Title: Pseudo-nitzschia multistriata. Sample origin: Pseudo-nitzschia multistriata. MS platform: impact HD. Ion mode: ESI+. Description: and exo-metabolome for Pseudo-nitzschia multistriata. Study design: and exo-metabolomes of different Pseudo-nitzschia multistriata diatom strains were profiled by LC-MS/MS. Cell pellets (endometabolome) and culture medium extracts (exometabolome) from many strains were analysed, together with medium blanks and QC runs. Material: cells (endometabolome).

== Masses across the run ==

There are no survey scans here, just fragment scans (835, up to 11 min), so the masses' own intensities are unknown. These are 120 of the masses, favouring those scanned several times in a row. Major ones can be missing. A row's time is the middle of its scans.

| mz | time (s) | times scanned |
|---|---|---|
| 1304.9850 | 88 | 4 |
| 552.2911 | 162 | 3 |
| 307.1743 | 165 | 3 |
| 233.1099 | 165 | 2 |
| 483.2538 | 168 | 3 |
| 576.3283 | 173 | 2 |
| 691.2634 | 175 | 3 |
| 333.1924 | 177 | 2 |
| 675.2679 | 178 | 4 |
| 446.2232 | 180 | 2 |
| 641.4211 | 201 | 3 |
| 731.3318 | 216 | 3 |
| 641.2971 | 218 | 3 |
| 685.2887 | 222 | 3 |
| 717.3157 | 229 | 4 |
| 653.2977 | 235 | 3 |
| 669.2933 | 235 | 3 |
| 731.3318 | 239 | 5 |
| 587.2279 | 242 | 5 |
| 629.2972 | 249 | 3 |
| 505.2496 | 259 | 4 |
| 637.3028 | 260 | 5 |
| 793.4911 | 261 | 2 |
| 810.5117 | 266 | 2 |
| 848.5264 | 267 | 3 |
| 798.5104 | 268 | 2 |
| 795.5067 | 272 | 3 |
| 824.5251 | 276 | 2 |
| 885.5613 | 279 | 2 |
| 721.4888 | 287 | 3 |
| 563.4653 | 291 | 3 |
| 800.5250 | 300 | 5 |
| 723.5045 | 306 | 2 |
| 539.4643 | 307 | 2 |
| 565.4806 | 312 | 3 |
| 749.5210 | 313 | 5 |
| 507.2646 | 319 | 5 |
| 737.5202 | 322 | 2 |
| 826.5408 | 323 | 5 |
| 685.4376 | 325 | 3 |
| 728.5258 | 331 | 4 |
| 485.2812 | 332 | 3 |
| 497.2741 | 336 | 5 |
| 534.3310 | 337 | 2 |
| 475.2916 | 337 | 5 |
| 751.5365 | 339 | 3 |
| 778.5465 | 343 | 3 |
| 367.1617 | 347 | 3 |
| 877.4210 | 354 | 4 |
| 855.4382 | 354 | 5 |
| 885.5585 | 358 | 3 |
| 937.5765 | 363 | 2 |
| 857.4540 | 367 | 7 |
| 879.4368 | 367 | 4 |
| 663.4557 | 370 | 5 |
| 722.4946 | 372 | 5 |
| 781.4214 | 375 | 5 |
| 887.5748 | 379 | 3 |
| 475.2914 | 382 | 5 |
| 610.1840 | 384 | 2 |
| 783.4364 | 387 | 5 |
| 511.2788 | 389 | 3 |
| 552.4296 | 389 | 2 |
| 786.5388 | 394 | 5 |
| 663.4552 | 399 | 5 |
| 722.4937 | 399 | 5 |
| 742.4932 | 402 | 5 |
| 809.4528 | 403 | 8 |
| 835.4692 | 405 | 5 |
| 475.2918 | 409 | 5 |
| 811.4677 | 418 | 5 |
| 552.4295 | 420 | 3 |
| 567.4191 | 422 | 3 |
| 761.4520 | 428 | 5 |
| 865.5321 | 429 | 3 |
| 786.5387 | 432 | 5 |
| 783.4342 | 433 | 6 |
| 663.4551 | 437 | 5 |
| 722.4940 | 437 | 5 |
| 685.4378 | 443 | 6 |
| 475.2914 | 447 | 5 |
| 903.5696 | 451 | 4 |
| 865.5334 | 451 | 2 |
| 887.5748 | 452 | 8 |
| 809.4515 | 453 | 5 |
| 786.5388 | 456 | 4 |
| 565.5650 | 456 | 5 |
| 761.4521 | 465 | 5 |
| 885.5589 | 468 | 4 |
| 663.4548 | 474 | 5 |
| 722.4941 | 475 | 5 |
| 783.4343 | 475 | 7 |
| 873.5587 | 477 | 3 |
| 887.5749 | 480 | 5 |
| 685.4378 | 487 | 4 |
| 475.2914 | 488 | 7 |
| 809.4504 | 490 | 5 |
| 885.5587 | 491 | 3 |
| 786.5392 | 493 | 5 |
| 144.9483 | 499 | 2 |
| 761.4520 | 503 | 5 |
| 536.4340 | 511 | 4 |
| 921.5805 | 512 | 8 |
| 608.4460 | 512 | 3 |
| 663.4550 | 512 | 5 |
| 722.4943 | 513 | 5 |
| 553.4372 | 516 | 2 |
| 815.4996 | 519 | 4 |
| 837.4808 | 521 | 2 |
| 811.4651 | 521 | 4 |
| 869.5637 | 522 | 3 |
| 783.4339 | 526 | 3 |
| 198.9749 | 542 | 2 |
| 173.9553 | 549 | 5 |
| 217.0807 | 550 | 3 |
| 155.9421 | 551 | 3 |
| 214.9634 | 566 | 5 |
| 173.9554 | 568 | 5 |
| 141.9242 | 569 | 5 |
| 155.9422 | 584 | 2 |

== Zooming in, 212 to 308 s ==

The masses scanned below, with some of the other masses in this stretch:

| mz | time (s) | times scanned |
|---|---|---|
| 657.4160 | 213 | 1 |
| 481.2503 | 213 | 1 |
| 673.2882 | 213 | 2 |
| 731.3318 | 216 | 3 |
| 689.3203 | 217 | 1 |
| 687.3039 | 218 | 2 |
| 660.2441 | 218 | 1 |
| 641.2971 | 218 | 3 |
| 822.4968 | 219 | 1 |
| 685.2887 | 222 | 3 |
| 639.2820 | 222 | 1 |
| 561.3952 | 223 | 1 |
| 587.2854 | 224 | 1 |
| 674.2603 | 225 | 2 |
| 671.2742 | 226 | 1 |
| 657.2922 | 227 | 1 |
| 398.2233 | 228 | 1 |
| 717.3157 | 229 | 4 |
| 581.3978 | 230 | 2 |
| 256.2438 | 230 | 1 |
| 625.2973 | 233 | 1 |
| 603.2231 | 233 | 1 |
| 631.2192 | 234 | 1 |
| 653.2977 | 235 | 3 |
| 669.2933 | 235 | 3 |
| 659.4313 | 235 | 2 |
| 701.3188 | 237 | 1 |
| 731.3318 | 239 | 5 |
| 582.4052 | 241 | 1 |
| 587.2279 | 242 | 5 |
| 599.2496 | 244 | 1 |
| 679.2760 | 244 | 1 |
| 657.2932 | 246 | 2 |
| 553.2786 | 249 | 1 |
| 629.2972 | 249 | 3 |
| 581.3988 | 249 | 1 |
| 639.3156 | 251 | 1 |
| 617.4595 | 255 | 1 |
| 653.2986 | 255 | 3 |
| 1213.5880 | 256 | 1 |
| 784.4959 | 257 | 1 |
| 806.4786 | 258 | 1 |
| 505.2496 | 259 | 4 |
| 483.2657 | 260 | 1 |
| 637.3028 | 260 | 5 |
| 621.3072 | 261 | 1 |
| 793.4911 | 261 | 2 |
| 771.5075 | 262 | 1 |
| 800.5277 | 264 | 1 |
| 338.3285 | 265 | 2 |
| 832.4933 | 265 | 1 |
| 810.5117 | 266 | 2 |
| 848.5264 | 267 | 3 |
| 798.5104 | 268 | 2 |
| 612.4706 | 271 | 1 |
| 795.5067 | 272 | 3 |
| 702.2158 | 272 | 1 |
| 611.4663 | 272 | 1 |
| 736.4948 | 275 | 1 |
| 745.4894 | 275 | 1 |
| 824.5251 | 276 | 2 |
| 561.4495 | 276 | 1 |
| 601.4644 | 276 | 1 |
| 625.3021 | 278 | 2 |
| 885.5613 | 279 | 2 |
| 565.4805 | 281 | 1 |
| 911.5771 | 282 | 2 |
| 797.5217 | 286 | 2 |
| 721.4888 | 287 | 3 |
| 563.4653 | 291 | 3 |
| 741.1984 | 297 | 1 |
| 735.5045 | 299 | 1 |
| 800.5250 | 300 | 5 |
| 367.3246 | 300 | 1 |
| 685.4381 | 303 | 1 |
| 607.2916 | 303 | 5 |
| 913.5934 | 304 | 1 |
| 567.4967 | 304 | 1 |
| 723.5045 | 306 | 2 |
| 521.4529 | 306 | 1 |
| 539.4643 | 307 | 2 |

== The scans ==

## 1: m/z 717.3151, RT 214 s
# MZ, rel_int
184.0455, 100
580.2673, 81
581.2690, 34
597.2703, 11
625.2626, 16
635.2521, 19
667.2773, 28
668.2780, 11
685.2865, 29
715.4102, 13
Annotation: Losses from the precursor: CH4O to 685.2865. Candidate ion formulas, none certain: C39H49N4O5S2+, score 0.78. Top candidate: [M+H]+ of C39H48N4O5S2. Under C39H49N4O5S2+: fragment formulas: 685.2865 C38H45N4O4S2+, 667.2773 C38H43N4O3S2+, 635.2521 C37H39N4O2S2+, 580.2673 C32H42N3O3S2+, 184.0455 C5H14NO2S2+.

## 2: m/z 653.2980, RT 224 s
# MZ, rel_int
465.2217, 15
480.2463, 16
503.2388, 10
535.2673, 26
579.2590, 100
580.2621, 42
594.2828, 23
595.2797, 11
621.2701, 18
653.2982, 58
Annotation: Ion C37H41N4O7+, likely [M+H]+ of C37H40N4O7; structure open.
Fragment ions: m/z 653.2982 C37H41N4O7+ (precursor) | m/z 621.2701 C36H37N4O6+ loss of CH4O | m/z 595.2797 C36H39N2O6+ loss of CH2N2O | m/z 594.2828 C35H38N4O5+• | m/z 579.2590 C34H35N4O5+ loss of C3H6O2 | m/z 465.2217 C35H29O+
Structure candidates for C37H40N4O7 [M+H]+, most likely first: 13% C=Cc1c2[nH]c(c1C)C=C1N=C(C(=C(O)C(=O)OC)C3=NC(=CC4=NC(=C2)C(C)=C4CC)C(C)=C3C(=O)OC)C(CCC(=O)OC)C1C | 87% other

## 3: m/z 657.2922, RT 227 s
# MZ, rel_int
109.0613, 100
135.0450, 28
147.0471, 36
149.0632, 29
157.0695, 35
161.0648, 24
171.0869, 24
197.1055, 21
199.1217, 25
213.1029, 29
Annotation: No confident match or formula.

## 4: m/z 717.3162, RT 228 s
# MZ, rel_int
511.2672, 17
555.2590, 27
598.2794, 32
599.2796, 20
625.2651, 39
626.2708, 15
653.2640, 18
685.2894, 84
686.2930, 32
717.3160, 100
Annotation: Losses from the precursor: CH4O to 685.2894.

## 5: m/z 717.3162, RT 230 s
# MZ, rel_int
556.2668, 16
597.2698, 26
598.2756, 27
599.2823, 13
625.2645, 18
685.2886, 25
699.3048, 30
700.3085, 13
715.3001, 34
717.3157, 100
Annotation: Losses from the precursor: H2O to 699.3048, CH4O to 685.2886.

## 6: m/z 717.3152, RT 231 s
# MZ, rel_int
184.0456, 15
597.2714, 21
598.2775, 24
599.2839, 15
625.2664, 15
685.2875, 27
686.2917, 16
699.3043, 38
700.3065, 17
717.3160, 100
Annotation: Losses from the precursor: H2O to 699.3043, CH4O to 685.2875. Candidate ion formulas, none certain: C39H49N4O5S2+, score 0.89. Top candidate: [M+H]+ of C39H48N4O5S2. Under C39H49N4O5S2+: peaks explained: 699.3043 C39H47N4O4S2+, 685.2875 C38H45N4O4S2+, 625.2664 C36H41N4O2S2+, 598.2775 C32H44N3O4S2+, 184.0456 C5H14NO2S2+.

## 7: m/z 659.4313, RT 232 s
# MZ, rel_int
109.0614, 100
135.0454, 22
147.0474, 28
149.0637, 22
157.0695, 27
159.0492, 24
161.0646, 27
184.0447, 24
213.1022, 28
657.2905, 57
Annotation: No annotation.

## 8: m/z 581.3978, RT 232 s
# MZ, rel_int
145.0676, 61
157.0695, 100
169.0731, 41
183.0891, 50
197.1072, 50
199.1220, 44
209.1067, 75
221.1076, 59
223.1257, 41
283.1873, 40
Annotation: Not annotated.

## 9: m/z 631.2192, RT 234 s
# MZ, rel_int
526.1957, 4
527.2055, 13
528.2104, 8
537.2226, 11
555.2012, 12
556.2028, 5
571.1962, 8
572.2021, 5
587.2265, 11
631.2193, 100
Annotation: Ion C36H31N4O7+, likely [M+H]+ of C36H30N4O7; structure open.

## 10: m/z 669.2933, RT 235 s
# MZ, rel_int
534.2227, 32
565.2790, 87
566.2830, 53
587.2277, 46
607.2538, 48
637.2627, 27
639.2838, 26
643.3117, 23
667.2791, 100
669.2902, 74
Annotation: Tentative composition C37H41N4O8+.

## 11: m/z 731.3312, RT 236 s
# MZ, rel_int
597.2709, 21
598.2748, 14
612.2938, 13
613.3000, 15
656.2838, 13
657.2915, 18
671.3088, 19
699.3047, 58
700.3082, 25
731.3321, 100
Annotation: Losses from the precursor: CH4O to 699.3047, C2H4O2 to 671.3088.

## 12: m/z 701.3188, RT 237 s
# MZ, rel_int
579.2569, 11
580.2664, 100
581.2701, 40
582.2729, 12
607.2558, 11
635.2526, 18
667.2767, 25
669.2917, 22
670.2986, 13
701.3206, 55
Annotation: Losses from the precursor: CH4O to 669.2917. Candidate ion formulas, none certain: C39H49N4O4S2+, score 0.11.

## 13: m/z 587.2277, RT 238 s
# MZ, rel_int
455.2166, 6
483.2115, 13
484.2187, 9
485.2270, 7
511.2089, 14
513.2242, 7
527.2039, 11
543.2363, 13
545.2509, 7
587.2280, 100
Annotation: Losses from the precursor: CO2 to 543.2363. Candidate ion formulas, none certain: C26H39N2O11S+, score 0.42.

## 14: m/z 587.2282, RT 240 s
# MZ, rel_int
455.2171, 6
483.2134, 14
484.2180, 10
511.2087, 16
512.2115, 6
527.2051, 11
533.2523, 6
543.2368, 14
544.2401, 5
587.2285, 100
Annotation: Losses from the precursor: CO2 to 543.2368, C2H4O2 to 527.2051. Candidate ion formulas, none certain: C26H39N2O11S+, score 0.21.

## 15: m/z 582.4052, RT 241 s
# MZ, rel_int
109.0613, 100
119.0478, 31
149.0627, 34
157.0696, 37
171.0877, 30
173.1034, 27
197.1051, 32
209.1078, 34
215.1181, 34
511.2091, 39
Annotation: Small ions: 173.1034 C6H13N4O2+, 171.0877 C6H11N4O2+.

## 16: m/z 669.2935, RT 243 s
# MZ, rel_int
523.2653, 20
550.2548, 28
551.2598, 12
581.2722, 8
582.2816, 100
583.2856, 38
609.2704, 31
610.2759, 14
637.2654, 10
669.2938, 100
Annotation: Losses from the precursor: CH4O to 637.2654, C2H4O2 to 609.2704.

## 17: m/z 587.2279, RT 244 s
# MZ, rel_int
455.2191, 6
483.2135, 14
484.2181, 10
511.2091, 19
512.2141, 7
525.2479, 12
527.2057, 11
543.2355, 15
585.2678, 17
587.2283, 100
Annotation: Losses from the precursor: C2H4O2 to 527.2057.

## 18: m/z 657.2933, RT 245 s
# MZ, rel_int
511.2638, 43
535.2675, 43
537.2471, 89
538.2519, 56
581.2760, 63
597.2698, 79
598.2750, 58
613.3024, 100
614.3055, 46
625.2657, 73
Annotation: Tentative composition C36H41N4O8+. Another ion of the same compound would help confirm this.
Fragment ions: m/z 625.2657 C35H37N4O7+ loss of CH4O | m/z 613.3024 C35H41N4O6+ loss of CO2 | m/z 597.2698 C34H37N4O6+ loss of C2H4O2 | m/z 581.2760 C34H37N4O5+ loss of C2H4O3

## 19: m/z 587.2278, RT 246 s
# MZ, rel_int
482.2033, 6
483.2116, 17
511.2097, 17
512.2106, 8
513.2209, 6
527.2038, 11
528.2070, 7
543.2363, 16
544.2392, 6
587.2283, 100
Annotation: Losses from the precursor: CO2 to 543.2363.

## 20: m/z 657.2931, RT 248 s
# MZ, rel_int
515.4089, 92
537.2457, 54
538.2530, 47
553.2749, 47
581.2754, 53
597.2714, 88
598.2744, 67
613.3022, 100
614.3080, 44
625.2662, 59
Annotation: Tentative composition C36H41N4O8+. Another ion of the same compound would help confirm this.
Fragment ions: m/z 625.2662 C35H37N4O7+ loss of CH4O | m/z 613.3022 C35H41N4O6+ loss of CO2 | m/z 597.2714 C34H37N4O6+ loss of C2H4O2 | m/z 581.2754 C34H37N4O5+ loss of C2H4O3 | m/z 538.2530 C29H36N3O7+ | m/z 537.2457 C29H35N3O7+•

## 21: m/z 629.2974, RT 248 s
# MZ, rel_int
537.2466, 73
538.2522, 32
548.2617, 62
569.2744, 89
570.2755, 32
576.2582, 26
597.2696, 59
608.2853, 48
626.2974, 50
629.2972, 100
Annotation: Losses from the precursor: CH4O to 597.2696, C2H4O2 to 569.2744.

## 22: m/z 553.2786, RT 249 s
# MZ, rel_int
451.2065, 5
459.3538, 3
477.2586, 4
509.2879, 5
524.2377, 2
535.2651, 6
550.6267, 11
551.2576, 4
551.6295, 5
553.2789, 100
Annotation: Tentative composition C30H42NaO8+.

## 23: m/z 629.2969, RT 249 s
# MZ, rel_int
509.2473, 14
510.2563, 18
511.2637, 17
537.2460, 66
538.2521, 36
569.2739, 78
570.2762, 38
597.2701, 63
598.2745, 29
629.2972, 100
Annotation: Losses from the precursor: CH4O to 597.2701, C2H4O2 to 569.2739.

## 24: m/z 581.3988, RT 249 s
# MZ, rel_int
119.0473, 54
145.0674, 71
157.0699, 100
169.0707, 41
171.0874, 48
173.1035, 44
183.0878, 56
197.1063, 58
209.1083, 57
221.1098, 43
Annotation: Small ions: 173.1035 C6H13N4O2+, 171.0874 C6H11N4O2+.

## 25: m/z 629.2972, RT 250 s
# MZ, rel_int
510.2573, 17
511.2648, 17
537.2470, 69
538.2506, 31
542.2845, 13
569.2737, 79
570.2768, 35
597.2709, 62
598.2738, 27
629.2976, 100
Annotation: Losses from the precursor: CH4O to 597.2709, C2H4O2 to 569.2737.

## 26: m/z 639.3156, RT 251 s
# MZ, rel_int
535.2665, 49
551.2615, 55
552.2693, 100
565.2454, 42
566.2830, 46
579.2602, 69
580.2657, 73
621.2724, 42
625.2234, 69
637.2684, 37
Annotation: Tentative composition C34H48NaO10+.

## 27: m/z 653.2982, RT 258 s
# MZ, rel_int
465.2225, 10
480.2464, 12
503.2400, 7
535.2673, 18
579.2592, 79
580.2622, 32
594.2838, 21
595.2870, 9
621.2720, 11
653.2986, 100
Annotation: Ion C37H41N4O7+, likely [M+H]+ of C37H40N4O7; structure open.
Fragment ions: m/z 653.2986 C37H41N4O7+ (precursor) | m/z 621.2720 C36H37N4O6+ loss of CH4O | m/z 579.2592 C34H35N4O5+ loss of C3H6O2 | m/z 465.2225 C35H29O+
Structure candidates for C37H40N4O7 [M+H]+, most likely first: 13% C=Cc1c2[nH]c(c1C)C=C1N=C(C(=C(O)C(=O)OC)C3=NC(=CC4=NC(=C2)C(C)=C4CC)C(C)=C3C(=O)OC)C(CCC(=O)OC)C1C | 87% other

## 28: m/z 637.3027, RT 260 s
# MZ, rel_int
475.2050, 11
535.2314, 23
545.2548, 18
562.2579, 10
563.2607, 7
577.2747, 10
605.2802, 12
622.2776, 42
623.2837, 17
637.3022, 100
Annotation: Ion formula C37H41N4O6+; adduct and structure open. A better scan would help confirm this.

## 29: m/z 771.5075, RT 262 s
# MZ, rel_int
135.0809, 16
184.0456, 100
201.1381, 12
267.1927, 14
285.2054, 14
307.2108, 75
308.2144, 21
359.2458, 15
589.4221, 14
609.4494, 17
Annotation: Small ions: 135.0809 C9H11O+.

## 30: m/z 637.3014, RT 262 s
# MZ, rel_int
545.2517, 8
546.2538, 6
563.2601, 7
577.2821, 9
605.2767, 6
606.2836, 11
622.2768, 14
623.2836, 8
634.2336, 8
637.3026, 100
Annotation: Tentative composition C37H41N4O6+. A better scan would help confirm this.

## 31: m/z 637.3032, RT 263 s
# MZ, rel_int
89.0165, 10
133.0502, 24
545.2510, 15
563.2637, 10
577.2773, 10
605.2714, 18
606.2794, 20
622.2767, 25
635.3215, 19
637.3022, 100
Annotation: Tentative composition C37H41N4O6+.

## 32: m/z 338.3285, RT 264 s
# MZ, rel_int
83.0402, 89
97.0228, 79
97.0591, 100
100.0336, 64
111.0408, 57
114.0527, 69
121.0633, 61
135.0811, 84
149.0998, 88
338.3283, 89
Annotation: No confident match or formula.

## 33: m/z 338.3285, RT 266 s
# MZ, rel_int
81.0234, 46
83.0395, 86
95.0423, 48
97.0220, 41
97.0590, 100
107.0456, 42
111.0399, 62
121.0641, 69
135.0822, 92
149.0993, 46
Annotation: Unassigned.

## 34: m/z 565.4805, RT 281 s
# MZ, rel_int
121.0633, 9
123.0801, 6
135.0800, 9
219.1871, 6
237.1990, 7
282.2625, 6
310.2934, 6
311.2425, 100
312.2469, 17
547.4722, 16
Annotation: Small ions: 135.0800 C9H11O+, 123.0801 C8H11O+.

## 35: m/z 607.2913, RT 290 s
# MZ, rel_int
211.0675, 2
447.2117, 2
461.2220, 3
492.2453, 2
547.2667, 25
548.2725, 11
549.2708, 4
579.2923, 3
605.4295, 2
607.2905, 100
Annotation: Tentative composition C36H39N4O5+. A better scan would help confirm this.

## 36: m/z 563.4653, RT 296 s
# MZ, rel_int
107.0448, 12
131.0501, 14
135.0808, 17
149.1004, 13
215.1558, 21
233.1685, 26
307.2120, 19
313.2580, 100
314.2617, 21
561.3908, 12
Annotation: Small ions: 135.0808 C9H11O+.

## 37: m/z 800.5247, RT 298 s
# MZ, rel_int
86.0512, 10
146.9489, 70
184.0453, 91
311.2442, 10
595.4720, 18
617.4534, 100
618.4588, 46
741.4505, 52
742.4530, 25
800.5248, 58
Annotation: Tentative composition C44H76NNaO8P+.

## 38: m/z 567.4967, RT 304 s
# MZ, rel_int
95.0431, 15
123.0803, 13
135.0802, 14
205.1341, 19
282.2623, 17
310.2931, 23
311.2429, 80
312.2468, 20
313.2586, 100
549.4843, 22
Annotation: Losses from the precursor: H2O to 549.4843. Small ions: 135.0802 C9H11O+, 123.0803 C8H11O+.

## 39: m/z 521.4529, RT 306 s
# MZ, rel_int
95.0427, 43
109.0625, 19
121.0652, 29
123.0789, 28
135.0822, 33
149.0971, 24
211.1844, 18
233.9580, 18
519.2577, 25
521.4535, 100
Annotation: Small ions: 121.0652 C8H9O+.

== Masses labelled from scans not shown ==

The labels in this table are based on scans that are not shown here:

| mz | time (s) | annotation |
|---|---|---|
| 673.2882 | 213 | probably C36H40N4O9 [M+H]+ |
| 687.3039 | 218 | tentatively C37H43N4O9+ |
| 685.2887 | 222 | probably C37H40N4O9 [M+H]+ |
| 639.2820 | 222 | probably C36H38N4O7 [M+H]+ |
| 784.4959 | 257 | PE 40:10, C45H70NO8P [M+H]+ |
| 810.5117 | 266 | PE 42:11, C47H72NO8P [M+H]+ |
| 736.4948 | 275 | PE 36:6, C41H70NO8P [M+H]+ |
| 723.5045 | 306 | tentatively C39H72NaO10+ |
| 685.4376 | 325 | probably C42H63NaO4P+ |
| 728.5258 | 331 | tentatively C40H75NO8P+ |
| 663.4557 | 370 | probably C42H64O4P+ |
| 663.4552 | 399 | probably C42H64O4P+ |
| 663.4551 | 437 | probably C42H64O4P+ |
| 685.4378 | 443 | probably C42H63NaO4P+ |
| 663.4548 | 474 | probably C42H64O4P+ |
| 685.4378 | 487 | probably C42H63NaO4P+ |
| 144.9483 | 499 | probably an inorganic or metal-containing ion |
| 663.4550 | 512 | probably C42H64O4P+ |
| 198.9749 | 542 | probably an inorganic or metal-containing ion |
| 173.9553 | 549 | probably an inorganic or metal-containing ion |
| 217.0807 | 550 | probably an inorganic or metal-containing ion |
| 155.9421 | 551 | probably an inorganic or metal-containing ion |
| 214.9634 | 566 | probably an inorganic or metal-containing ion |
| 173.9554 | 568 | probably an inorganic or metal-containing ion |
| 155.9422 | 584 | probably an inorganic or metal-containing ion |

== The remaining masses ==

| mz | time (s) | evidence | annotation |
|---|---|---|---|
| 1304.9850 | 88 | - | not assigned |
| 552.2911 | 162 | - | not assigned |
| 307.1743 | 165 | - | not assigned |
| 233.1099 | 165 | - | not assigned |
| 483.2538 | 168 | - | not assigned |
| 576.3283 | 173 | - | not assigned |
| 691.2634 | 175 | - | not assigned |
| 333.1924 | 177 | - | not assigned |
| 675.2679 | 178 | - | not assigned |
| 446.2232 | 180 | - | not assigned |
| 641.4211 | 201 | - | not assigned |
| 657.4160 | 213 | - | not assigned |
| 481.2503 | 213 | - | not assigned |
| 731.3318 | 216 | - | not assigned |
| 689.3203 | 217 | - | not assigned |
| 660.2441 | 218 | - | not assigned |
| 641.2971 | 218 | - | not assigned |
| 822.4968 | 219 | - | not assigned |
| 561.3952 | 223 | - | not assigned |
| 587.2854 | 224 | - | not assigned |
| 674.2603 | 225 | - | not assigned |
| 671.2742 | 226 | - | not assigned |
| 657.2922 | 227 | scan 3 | not assigned |
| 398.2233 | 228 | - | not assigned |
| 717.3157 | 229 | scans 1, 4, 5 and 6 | not assigned |
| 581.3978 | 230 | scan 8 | not assigned |
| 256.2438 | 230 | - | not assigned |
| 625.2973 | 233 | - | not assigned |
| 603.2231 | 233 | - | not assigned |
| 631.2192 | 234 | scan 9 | probably C36H30N4O7 [M+H]+ |
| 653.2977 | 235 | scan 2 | probably C37H40N4O7 [M+H]+ |
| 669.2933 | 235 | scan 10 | tentatively C37H41N4O8+ |
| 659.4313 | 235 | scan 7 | not assigned |
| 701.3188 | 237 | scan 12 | not assigned |
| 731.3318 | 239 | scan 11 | not assigned |
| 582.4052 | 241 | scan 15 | not assigned |
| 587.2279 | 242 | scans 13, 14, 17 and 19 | not assigned |
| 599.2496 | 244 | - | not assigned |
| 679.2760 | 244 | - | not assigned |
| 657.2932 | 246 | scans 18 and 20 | tentatively C36H41N4O8+ |
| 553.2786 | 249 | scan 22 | tentatively C30H42NaO8+ |
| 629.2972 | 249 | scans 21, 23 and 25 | not assigned |
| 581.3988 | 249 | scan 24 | not assigned |
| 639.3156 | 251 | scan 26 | tentatively C34H48NaO10+ |
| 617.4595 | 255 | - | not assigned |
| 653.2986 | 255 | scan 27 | probably C37H40N4O7 [M+H]+ |
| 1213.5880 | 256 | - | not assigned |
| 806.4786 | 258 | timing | probably [M+Na]+ of the molecule that gives 784.4959 (PE 40:10) |
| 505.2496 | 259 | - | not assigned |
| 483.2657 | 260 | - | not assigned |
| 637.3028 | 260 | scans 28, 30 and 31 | probably C37H41N4O6+ |
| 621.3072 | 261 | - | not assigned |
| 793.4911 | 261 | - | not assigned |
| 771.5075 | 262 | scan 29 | not assigned |
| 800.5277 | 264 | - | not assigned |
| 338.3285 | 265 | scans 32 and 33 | not assigned |
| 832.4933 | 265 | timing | probably [M+Na]+ of the molecule that gives 810.5117 (PE 42:11) |
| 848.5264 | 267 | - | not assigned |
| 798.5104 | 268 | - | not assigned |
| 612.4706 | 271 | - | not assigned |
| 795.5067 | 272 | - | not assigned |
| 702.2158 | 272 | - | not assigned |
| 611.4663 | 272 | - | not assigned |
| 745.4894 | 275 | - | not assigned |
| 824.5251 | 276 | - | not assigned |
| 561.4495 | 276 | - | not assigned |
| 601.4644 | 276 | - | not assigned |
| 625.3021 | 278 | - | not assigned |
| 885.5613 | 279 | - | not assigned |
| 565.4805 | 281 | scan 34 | not assigned |
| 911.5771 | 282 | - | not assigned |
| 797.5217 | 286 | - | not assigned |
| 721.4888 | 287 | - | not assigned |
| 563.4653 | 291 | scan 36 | not assigned |
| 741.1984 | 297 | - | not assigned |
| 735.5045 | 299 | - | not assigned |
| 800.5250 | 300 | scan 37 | tentatively C44H76NNaO8P+ |
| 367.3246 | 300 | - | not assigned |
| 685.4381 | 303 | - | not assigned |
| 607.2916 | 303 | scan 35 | tentatively C36H39N4O5+ |
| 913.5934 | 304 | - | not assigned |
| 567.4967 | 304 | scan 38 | not assigned |
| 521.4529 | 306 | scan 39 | not assigned |
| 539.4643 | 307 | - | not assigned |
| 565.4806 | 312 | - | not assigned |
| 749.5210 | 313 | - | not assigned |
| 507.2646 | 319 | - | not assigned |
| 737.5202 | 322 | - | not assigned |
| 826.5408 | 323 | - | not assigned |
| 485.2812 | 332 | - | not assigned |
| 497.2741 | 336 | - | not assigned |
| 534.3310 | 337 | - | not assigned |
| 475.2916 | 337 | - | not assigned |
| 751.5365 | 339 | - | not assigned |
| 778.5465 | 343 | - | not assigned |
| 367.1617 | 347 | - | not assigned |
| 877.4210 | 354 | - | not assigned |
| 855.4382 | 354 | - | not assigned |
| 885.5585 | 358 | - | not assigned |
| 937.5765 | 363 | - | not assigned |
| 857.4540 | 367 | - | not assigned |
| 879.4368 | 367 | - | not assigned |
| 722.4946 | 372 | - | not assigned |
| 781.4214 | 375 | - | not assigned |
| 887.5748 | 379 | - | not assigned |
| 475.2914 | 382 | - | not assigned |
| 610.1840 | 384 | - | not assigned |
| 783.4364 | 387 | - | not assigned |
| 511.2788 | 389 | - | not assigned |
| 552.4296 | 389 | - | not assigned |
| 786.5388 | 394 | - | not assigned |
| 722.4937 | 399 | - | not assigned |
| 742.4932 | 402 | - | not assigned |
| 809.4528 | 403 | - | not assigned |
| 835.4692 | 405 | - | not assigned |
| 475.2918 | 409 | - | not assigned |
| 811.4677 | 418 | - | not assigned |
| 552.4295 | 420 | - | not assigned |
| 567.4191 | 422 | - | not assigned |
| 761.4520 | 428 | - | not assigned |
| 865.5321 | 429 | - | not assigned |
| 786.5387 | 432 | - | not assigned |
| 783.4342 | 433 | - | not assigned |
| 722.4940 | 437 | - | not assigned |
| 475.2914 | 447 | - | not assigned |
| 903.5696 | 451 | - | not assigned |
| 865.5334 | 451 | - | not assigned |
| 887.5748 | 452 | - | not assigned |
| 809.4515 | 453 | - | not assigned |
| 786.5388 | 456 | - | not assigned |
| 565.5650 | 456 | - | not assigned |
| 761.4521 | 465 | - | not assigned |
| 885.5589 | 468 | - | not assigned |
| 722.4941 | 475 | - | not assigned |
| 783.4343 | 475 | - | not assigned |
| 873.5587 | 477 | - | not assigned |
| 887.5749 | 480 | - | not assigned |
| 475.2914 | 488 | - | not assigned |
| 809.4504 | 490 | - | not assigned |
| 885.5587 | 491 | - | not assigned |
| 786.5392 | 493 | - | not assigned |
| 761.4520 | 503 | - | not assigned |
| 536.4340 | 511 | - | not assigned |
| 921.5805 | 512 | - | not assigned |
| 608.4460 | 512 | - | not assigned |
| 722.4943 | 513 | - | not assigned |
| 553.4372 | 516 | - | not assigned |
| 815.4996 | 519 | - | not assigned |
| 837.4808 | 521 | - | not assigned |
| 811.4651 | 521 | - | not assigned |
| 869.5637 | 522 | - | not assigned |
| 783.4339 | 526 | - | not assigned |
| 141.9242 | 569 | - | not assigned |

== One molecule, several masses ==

- At 257 s, 2 masses probably come from one molecule, PE 40:10 (C45H70NO8P): 784.4959 [M+H]+ and 806.4786 [M+Na]+.
- At 266 s, 2 masses probably come from one molecule, PE 42:11 (C47H72NO8P): 810.5117 [M+H]+ and 832.4933 [M+Na]+.